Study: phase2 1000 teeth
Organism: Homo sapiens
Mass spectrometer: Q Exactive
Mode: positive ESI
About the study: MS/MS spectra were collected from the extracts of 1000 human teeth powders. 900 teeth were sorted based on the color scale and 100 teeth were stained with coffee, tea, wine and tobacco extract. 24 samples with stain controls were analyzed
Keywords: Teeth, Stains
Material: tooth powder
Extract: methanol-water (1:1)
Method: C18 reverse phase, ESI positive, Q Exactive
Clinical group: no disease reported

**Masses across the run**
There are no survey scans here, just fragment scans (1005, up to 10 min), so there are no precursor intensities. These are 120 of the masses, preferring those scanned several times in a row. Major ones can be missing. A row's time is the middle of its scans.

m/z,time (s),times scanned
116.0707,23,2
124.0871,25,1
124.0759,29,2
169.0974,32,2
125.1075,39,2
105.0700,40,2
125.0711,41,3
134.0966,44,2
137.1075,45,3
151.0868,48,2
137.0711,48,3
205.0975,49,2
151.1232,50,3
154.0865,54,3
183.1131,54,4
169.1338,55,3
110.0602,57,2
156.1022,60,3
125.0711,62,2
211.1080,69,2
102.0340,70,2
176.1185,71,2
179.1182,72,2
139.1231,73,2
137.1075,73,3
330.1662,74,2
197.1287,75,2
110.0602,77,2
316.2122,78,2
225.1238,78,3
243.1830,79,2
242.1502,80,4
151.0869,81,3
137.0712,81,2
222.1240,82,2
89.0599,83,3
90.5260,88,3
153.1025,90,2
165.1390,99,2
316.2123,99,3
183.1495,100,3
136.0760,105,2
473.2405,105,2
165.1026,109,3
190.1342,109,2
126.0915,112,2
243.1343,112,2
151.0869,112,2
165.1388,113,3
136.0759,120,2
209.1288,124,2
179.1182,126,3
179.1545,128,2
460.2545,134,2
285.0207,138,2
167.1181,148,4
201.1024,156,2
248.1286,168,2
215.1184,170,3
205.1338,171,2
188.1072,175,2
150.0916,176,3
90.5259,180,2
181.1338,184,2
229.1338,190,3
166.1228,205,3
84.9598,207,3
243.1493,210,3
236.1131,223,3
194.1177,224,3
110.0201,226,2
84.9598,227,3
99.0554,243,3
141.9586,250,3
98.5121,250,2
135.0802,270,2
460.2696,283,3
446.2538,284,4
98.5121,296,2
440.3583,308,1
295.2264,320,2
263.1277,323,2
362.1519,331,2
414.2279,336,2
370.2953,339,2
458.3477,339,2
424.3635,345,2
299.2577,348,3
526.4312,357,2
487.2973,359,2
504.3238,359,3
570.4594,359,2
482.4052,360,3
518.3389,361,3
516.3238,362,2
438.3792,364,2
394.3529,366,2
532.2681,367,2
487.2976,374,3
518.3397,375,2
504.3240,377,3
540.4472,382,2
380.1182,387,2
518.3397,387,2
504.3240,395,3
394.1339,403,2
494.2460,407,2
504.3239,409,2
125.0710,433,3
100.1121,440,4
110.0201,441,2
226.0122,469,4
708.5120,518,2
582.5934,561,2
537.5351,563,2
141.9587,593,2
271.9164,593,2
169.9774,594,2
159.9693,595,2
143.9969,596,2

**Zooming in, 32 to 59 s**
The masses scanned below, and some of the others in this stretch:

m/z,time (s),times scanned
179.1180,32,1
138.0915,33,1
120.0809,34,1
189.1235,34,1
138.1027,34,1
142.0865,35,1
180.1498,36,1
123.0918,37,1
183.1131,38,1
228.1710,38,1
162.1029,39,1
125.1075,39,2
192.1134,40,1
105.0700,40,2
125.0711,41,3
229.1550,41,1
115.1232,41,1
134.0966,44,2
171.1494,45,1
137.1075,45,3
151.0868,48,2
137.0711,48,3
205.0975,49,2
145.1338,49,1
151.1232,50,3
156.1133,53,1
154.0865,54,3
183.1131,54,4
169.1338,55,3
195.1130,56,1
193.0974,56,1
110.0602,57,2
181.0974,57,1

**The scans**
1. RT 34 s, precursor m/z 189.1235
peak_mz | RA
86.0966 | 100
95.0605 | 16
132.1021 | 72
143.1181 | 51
Likely formula C8H16N2O3 ([M+H]+, ion C8H17N2O3+). (p = 0.97). Likely class: Carboxylic acids and derivatives.
Peak assignments:
- 86.0966: C5H12N+
- 95.0605: C5H7N2+
- 132.1021: C6H14NO2+ loss of C2H3NO
- 143.1181: C7H15N2O+ loss of CH2O2
Candidates for C8H16N2O3 [M+H]+, with the chance of each:
- Gly-Ile, CCC(C)C(NC(=O)CN)C(=O)O 0.15
- Gly-Leu, CC(C)CC(NC(=O)CN)C(=O)O 0.12
- something else 0.73

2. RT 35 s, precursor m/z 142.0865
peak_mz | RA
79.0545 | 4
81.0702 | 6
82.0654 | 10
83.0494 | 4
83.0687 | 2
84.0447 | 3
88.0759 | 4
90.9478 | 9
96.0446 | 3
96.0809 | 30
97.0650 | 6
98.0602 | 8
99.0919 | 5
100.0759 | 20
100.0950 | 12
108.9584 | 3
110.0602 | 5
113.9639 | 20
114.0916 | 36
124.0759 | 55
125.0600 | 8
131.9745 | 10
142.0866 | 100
Ion formula C7H12NO2+; adduct and structure open. (p = 0.98).
Peak assignments:
- 79.0545: C6H7+ loss of CH5NO2
- 81.0702: C6H9+ loss of CH3NO2
- 82.0654: C5H8N+ loss of C2H4O2
- 83.0494: C5H7O+ loss of C2H5NO
- 84.0447: C4H6NO+ loss of C3H6O
- 88.0759: C4H10NO+ loss of C3H2O
- 96.0446: C5H6NO+ loss of C2H6O
- 96.0809: C6H10N+ loss of CH2O2
- 97.0650: C6H9O+ loss of CH3NO
- 98.0602: C5H8NO+ loss of C2H4O
- 100.0759: C5H10NO+ loss of C2H2O
- 110.0602: C6H8NO+ loss of CH4O
- 114.0916: C6H12NO+ loss of CO
- 124.0759: C7H10NO+ loss of H2O
- 125.0600: C7H9O2+ loss of NH3
- 142.0866: C7H12NO2+ precursor

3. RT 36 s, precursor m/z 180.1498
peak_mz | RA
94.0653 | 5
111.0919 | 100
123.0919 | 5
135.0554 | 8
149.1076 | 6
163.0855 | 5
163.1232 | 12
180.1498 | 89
Ion formula C10H18N3+; adduct and structure open. (p = 0.99).
Peak assignments:
- 94.0653: C6H8N+ loss of C4H10N2
- 111.0919: C6H11N2+ loss of C4H7N
- 123.0919: C7H11N2+ loss of C3H7N
- 149.1076: C9H13N2+ loss of CH5N
- 163.1232: C10H15N2+ loss of NH3
- 180.1498: C10H18N3+ precursor

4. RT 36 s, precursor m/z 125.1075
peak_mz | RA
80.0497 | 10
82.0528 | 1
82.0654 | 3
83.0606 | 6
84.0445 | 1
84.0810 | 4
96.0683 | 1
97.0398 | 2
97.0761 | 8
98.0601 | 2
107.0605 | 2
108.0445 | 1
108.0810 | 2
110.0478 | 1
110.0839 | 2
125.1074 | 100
Ion formula C7H13N2+; adduct and structure open. (p = 1.00).
Peak assignments:
- 80.0497: C5H6N+ loss of C2H7N
- 82.0654: C5H8N+ loss of C2H5N
- 83.0606: C4H7N2+ loss of C3H6
- 84.0810: C5H10N+ loss of C2H3N
- 97.0761: C5H9N2+ loss of C2H4
- 108.0810: C7H10N+ loss of NH3
- 125.1074: C7H13N2+ precursor

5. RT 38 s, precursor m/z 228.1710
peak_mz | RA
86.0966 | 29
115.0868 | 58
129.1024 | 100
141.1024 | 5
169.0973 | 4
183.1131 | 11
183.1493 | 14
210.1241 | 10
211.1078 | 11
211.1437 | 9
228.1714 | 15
Likely formula C11H21N3O2 ([M+H]+, ion C11H22N3O2+). (p = 0.81).
Peak assignments:
- 86.0966: C5H12N+
- 115.0868: C5H11N2O+
- 129.1024: C6H13N2O+ loss of C5H9NO
- 141.1024: C7H13N2O+ loss of C4H9NO
- 169.0973: C8H13N2O2+ loss of C3H9N
- 183.1131: C9H15N2O2+ loss of C2H7N
- 183.1493: C10H19N2O+ loss of CH3NO
- 211.1437: C11H19N2O2+ loss of NH3
- 228.1714: C11H22N3O2+ precursor

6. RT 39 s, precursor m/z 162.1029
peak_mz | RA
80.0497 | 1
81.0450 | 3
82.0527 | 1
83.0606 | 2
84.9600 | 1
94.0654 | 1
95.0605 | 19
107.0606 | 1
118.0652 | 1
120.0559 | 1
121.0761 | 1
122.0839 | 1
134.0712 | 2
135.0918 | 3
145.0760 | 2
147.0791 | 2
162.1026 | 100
Ion formula C9H12N3+; adduct and structure open. (p = 0.99).
Peak assignments:
- 80.0497: C5H6N+ loss of C4H6N2
- 81.0450: C4H5N2+ loss of C5H7N
- 83.0606: C4H7N2+ loss of C5H5N
- 94.0654: C6H8N+ loss of C3H4N2
- 95.0605: C5H7N2+ loss of C4H5N
- 107.0606: C6H7N2+ loss of C3H5N
- 118.0652: C8H8N+ loss of CH4N2
- 120.0559: C6H6N3+ loss of C3H6
- 121.0761: C7H9N2+ loss of C2H3N
- 134.0712: C7H8N3+ loss of C2H4
- 135.0918: C8H11N2+ loss of HCN
- 145.0760: C9H9N2+ loss of NH3
- 162.1026: C9H12N3+ precursor

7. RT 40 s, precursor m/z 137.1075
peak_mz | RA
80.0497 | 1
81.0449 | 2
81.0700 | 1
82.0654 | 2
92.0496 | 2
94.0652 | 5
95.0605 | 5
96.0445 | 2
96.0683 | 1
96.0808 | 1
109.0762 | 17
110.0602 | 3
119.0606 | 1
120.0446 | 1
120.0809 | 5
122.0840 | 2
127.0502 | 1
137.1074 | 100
Ion formula C8H13N2+; adduct and structure open. (p = 1.00).
Peak assignments:
- 80.0497: C5H6N+ loss of C3H7N
- 81.0449: C4H5N2+ loss of C4H8
- 81.0700: C6H9+ loss of C2H4N2
- 82.0654: C5H8N+ loss of C3H5N
- 92.0496: C6H6N+ loss of C2H7N
- 94.0652: C6H8N+ loss of C2H5N
- 95.0605: C5H7N2+ loss of C3H6
- 96.0808: C6H10N+ loss of C2H3N
- 109.0762: C6H9N2+ loss of C2H4
- 120.0809: C8H10N+ loss of NH3
- 122.0840: C7H10N2+•
- 137.1074: C8H13N2+ precursor

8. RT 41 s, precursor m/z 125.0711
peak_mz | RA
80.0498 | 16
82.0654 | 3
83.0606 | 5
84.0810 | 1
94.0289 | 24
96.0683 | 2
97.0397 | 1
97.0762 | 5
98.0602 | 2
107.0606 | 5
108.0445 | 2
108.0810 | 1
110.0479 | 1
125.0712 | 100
Likely formula C6H8N2O ([M+H]+, ion C6H9N2O+). (p = 0.94).
Peak assignments:
- 80.0498: C5H6N+ loss of CH3NO
- 82.0654: C5H8N+ loss of HNCO
- 83.0606: C4H7N2+ loss of C2H2O
- 94.0289: C5H4NO+ loss of CH5N
- 97.0397: C4H5N2O+ loss of C2H4
- 97.0762: C5H9N2+ loss of CO
- 98.0602: C5H8NO+ loss of HCN
- 107.0606: C6H7N2+ loss of H2O
- 108.0445: C6H6NO+ loss of NH3
- 125.0712: C6H9N2O+ precursor

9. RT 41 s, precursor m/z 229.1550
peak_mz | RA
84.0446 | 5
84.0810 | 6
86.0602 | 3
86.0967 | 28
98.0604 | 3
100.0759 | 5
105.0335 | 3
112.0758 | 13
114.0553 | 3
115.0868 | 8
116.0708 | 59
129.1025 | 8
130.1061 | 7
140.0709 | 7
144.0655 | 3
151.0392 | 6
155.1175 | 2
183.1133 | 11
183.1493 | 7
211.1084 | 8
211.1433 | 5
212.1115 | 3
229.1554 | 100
Likely formula C11H20N2O3 ([M+H]+, ion C11H21N2O3+). (p = 0.95).
Peak assignments:
- 84.0446: C4H6NO+
- 84.0810: C5H10N+
- 86.0602: C4H8NO+
- 86.0967: C5H12N+
- 98.0604: C5H8NO+
- 100.0759: C5H10NO+
- 105.0335: C7H5O+
- 112.0758: C6H10NO+
- 114.0553: C5H8NO2+
- 115.0868: C5H11N2O+
- 116.0708: C5H10NO2+
- 129.1025: C6H13N2O+
- 140.0709: C7H10NO2+ loss of C4H11NO
- 144.0655: C6H10NO3+ loss of C5H11N
- 155.1175: C8H15N2O+ loss of C3H6O2
- 183.1133: C9H15N2O2+ loss of C2H6O
- 183.1493: C10H19N2O+ loss of CH2O2
- 229.1554: C11H21N2O3+ precursor
Candidates for C11H20N2O3 [M+H]+, with the chance of each:
- Leucylproline, CC(C)CC(N)C(=O)N1CCCC1C(=O)O 0.05
- Pro-ile, CCC(C)C(NC(=O)C1CCCN1)C(=O)O 0.04
- H-Ile-Pro-OH, CCC(C)C(N)C(=O)N1CCCC1C(=O)O 0.04
- something else 0.87

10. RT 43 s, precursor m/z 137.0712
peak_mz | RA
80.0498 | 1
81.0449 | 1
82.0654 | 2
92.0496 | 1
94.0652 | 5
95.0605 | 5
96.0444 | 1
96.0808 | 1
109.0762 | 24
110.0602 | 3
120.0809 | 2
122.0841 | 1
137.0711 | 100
Ion formula C7H9N2O+; adduct and structure open. (p = 1.00).
Peak assignments:
- 80.0498: C5H6N+ loss of C2H3NO
- 81.0449: C4H5N2+ loss of C3H4O
- 82.0654: C5H8N+ loss of C2HNO
- 92.0496: C6H6N+ loss of CH3NO
- 94.0652: C6H8N+ loss of HNCO
- 95.0605: C5H7N2+ loss of C2H2O
- 96.0444: C5H6NO+ loss of C2H3N
- 109.0762: C6H9N2+ loss of CO
- 110.0602: C6H8NO+ loss of HCN
- 137.0711: C7H9N2O+ precursor

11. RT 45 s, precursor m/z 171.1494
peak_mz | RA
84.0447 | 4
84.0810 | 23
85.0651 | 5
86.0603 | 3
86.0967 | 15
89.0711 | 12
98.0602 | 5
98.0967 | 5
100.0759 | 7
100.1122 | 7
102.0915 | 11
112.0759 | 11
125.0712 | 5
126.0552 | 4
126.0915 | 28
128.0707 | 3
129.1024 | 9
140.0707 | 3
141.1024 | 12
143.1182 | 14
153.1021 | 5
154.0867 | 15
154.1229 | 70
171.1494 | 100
Likely formula C9H18N2O ([M+H]+, ion C9H19N2O+). (p = 0.97). Likely class: Carboximidic acids and derivatives.
Peak assignments:
- 84.0447: C4H6NO+ loss of C5H13N
- 84.0810: C5H10N+ loss of C4H9NO
- 85.0651: C5H9O+ loss of C4H10N2
- 86.0603: C4H8NO+ loss of C5H11N
- 86.0967: C5H12N+ loss of C4H7NO
- 89.0711: C3H9N2O+ loss of C6H10
- 98.0602: C5H8NO+ loss of C4H11N
- 98.0967: C6H12N+ loss of C3H7NO
- 100.0759: C5H10NO+ loss of C4H9N
- 100.1122: C6H14N+ loss of C3H5NO
- 102.0915: C5H12NO+ loss of C4H7N
- 112.0759: C6H10NO+ loss of C3H9N
- 126.0915: C7H12NO+ loss of C2H7N
- 129.1024: C6H13N2O+ loss of C3H6
- 141.1024: C7H13N2O+ loss of C2H6
- 143.1182: C7H15N2O+ loss of C2H4
- 154.1229: C9H16NO+ loss of NH3
- 171.1494: C9H19N2O+ precursor
Candidates for C9H18N2O [M+H]+, with the chance of each:
- N-(4-aminobutyl)-3-methylbut-2-enamide, CC(C)=CC(=O)NCCCCN 0.09
- N-(5-aminopentyl)but-2-enamide, CC=CC(=O)NCCCCCN (in silico) 0.07
- N-(5-aminopentyl)cyclopropanecarboxamide, NCCCCCNC(=O)C1CC1 0.04
- N-(4-aminobutyl)cyclobutanecarboxamide, NCCCCNC(=O)C1CCC1 0.03
- something else 0.77

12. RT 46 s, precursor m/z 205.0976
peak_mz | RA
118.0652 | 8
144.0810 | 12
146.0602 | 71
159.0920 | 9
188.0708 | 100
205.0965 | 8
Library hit: Tryptophan; C11H12N2O2; [M+H]+; NC(Cc1c[nH]c2ccccc12)C(=O)O. Could also be O=C(O)CNCc1c[nH]c2ccccc12.
Peak assignments:
- 118.0652: C8H8N+ loss of C3H5NO2
- 144.0810: C10H10N+ loss of CH3NO2
- 146.0602: C9H8NO+ loss of C2H5NO
- 159.0920: C10H11N2+ loss of CH2O2
- 188.0708: C11H10NO2+ loss of NH3
- 205.0965: C11H13N2O2+ precursor

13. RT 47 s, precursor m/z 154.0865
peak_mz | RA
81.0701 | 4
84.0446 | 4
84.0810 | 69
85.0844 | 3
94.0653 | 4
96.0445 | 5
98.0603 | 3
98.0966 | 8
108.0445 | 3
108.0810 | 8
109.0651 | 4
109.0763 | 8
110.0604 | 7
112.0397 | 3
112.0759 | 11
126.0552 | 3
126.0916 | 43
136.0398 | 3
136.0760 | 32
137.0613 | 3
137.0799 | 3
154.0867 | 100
Ion formula C8H12NO2+; adduct and structure open. (p = 0.98).
Peak assignments:
- 81.0701: C6H9+ loss of C2H3NO2
- 84.0446: C4H6NO+ loss of C4H6O
- 84.0810: C5H10N+ loss of C3H2O2
- 94.0653: C6H8N+ loss of C2H4O2
- 96.0445: C5H6NO+ loss of C3H6O
- 98.0603: C5H8NO+ loss of C3H4O
- 98.0966: C6H12N+ loss of C2O2
- 108.0445: C6H6NO+ loss of C2H6O
- 108.0810: C7H10N+ loss of CH2O2
- 109.0651: C7H9O+ loss of CH3NO
- 110.0604: C6H8NO+ loss of C2H4O
- 112.0397: C5H6NO2+ loss of C3H6
- 112.0759: C6H10NO+ loss of C2H2O
- 126.0552: C6H8NO2+ loss of C2H4
- 126.0916: C7H12NO+ loss of CO
- 136.0760: C8H10NO+ loss of H2O
- 154.0867: C8H12NO2+ precursor

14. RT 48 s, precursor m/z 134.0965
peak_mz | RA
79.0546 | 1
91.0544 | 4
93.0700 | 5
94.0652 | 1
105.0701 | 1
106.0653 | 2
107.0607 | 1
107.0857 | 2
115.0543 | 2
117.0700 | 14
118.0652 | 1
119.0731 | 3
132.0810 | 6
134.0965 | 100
Ion formula C9H12N+; adduct and structure open. (p = 1.00).
Peak assignments:
- 79.0546: C6H7+ loss of C3H5N
- 91.0544: C7H7+ loss of C2H5N
- 93.0700: C7H9+ loss of C2H3N
- 94.0652: C6H8N+ loss of C3H4
- 105.0701: C8H9+ loss of CH3N
- 106.0653: C7H8N+ loss of C2H4
- 107.0857: C8H11+ loss of HCN
- 117.0700: C9H9+ loss of NH3
- 118.0652: C8H8N+ loss of CH4
- 134.0965: C9H12N+ precursor

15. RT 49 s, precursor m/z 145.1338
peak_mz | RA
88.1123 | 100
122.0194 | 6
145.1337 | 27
Likely formula C7H16N2O ([M+H]+, ion C7H17N2O+). (p = 0.98). Likely class: Carboxylic acids and derivatives.
Peak assignments:
- 88.1123: C5H14N+ loss of C2H3NO
- 145.1337: C7H17N2O+ precursor
Candidates for C7H16N2O [M+H]+, with the chance of each:
- 2-amino-N-(3-methylbutyl)acetamide, CC(C)CCNC(=O)CN (in silico) 0.04
- 2-amino-N-(2-methylbutyl)acetamide, CCC(C)CNC(=O)CN (in silico) 0.04
- 2-amino-N-pentylacetamide, CCCCCNC(=O)CN (in silico) 0.03
- something else 0.89

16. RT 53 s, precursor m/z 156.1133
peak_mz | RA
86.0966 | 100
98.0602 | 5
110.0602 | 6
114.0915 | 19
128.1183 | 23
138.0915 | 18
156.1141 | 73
Likely formula C7H13N3O ([M+H]+, ion C7H14N3O+). (p = 0.96).
Peak assignments:
- 86.0966: C5H12N+ loss of C2H2N2O
- 98.0602: C5H8NO+ loss of C2H6N2
- 110.0602: C6H8NO+ loss of CH6N2
- 114.0915: C6H12NO+ loss of CH2N2
- 128.1183: C6H14N3+ loss of CO
- 156.1141: C7H14N3O+ precursor
Candidates for C7H13N3O [M+H]+, with the chance of each:
- 2-amino-4-(2-methylpropyl)-1,4-dihydroimidazol-5-one, CC(C)CC1N=C(N)NC1=O 0.23
- 2-amino-4-butyl-1,4-dihydroimidazol-5-one, CCCCC1N=C(N)NC1=O 0.08
- 4-imino-5-(2-methylpropyl)imidazolidin-2-one, CC(C)CC1NC(=O)NC1=N 0.04
- something else 0.65

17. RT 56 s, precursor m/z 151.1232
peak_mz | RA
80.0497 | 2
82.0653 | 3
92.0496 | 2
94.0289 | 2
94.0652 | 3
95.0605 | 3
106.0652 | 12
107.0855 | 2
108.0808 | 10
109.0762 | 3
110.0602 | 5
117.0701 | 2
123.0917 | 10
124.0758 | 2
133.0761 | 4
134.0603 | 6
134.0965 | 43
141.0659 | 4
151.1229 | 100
Ion formula C9H15N2+; adduct and structure open. (p = 1.00).
Peak assignments:
- 80.0497: C5H6N+ loss of C4H9N
- 82.0653: C5H8N+ loss of C4H7N
- 92.0496: C6H6N+ loss of C3H9N
- 94.0652: C6H8N+ loss of C3H7N
- 95.0605: C5H7N2+ loss of C4H8
- 106.0652: C7H8N+ loss of C2H7N
- 107.0855: C8H11+ loss of CH4N2
- 108.0808: C7H10N+ loss of C2H5N
- 109.0762: C6H9N2+ loss of C3H6
- 123.0917: C7H11N2+ loss of C2H4
- 134.0965: C9H12N+ loss of NH3
- 151.1229: C9H15N2+ precursor

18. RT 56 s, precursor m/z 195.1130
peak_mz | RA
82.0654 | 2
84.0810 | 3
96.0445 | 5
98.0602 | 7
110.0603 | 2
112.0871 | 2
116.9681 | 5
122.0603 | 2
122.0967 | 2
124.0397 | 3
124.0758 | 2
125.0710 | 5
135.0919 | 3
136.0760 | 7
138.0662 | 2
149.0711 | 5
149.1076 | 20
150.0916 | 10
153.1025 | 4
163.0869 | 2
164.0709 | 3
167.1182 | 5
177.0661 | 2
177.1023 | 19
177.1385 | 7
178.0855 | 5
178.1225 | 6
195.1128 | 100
Ion formula C10H15N2O2+; adduct and structure open. (p = 0.98).
Peak assignments:
- 82.0654: C5H8N+
- 84.0810: C5H10N+
- 96.0445: C5H6NO+ loss of C5H9NO
- 98.0602: C5H8NO+ loss of C5H7NO
- 110.0603: C6H8NO+ loss of C4H7NO
- 122.0603: C7H8NO+ loss of C3H7NO
- 122.0967: C8H12N+ loss of C2H3NO2
- 124.0397: C6H6NO2+ loss of C4H9N
- 124.0758: C7H10NO+ loss of C3H5NO
- 125.0710: C6H9N2O+ loss of C4H6O
- 135.0919: C8H11N2+ loss of C2H4O2
- 136.0760: C8H10NO+ loss of C2H5NO
- 149.0711: C8H9N2O+ loss of C2H6O
- 149.1076: C9H13N2+ loss of CH2O2
- 150.0916: C9H12NO+ loss of CH3NO
- 153.1025: C8H13N2O+ loss of C2H2O
- 163.0869: C9H11N2O+ loss of CH4O
- 164.0709: C9H10NO2+ loss of CH5N
- 167.1182: C9H15N2O+ loss of CO
- 177.1023: C10H13N2O+ loss of H2O
- 195.1128: C10H15N2O2+ precursor

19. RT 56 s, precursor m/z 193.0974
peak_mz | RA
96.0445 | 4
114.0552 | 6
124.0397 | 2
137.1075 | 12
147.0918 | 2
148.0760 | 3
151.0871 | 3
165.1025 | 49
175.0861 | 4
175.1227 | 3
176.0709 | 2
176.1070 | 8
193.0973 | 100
Ion formula C10H13N2O2+; adduct and structure open. (p = 0.98).
Peak assignments:
- 96.0445: C5H6NO+ loss of C5H7NO
- 114.0552: C5H8NO2+ loss of C5H5N
- 124.0397: C6H6NO2+ loss of C4H7N
- 137.1075: C8H13N2+ loss of C2O2
- 147.0918: C9H11N2+ loss of CH2O2
- 148.0760: C9H10NO+ loss of CH3NO
- 151.0871: C8H11N2O+ loss of C2H2O
- 165.1025: C9H13N2O+ loss of CO
- 175.0861: C10H11N2O+ loss of H2O
- 176.0709: C10H10NO2+ loss of NH3
- 193.0973: C10H13N2O2+ precursor

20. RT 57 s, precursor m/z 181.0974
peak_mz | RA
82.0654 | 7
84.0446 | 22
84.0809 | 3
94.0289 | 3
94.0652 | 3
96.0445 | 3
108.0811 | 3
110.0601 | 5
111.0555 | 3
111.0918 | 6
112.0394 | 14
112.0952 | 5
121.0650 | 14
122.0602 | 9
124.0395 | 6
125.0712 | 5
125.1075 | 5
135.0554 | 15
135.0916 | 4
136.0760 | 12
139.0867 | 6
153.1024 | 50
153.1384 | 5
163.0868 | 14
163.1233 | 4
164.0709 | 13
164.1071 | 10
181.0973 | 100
Ion formula C9H13N2O2+; adduct and structure open. (p = 0.94).
Peak assignments:
- 82.0654: C5H8N+ loss of C4H5NO2
- 84.0446: C4H6NO+ loss of C5H7NO
- 84.0809: C5H10N+ loss of C4H3NO2
- 94.0289: C5H4NO+ loss of C4H9NO
- 94.0652: C6H8N+ loss of C3H5NO2
- 96.0445: C5H6NO+ loss of C4H7NO
- 108.0811: C7H10N+ loss of C2H3NO2
- 110.0601: C6H8NO+ loss of C3H5NO
- 111.0555: C5H7N2O+ loss of C4H6O
- 111.0918: C6H11N2+ loss of C3H2O2
- 112.0394: C5H6NO2+ loss of C4H7N
- 121.0650: C8H9O+ loss of CH4N2O
- 122.0602: C7H8NO+ loss of C2H5NO
- 124.0395: C6H6NO2+ loss of C3H7N
- 125.0712: C6H9N2O+ loss of C3H4O
- 125.1075: C7H13N2+ loss of C2O2
- 135.0554: C7H7N2O+ loss of C2H6O
- 135.0916: C8H11N2+ loss of CH2O2
- 136.0760: C8H10NO+ loss of CH3NO
- 139.0867: C7H11N2O+ loss of C2H2O
- 153.1024: C8H13N2O+ loss of CO
- 163.0868: C9H11N2O+ loss of H2O
- 164.0709: C9H10NO2+ loss of NH3
- 181.0973: C9H13N2O2+ precursor

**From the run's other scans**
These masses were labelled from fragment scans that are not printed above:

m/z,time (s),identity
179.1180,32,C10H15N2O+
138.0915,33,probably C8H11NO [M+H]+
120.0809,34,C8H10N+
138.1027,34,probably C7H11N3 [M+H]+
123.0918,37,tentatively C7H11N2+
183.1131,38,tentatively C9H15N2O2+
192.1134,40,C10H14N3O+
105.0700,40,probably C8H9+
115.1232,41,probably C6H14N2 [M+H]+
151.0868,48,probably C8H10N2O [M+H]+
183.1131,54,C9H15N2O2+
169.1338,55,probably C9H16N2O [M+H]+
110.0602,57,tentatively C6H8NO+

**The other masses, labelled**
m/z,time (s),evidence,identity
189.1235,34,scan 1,probably C8H16N2O3 [M+H]+
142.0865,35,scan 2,C7H12NO2+
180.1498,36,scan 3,C10H18N3+
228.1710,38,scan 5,probably C11H21N3O2 [M+H]+
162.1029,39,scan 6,C9H12N3+
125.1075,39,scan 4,C7H13N2+
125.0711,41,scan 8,probably C6H8N2O [M+H]+
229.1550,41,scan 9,probably C11H20N2O3 [M+H]+
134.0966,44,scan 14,C9H12N+
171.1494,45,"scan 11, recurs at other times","probably C9H18N2O [M+H]+ (perhaps background, or a peak's tail)"
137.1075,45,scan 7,C8H13N2+
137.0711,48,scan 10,C7H9N2O+
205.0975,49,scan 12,"putatively Tryptophan or an isomer, C11H12N2O2 [M+H]+"
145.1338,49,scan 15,probably C7H16N2O [M+H]+
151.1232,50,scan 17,C9H15N2+
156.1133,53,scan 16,probably C7H13N3O [M+H]+
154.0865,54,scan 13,C8H12NO2+
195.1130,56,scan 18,C10H15N2O2+
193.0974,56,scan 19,C10H13N2O2+
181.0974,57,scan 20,C9H13N2O2+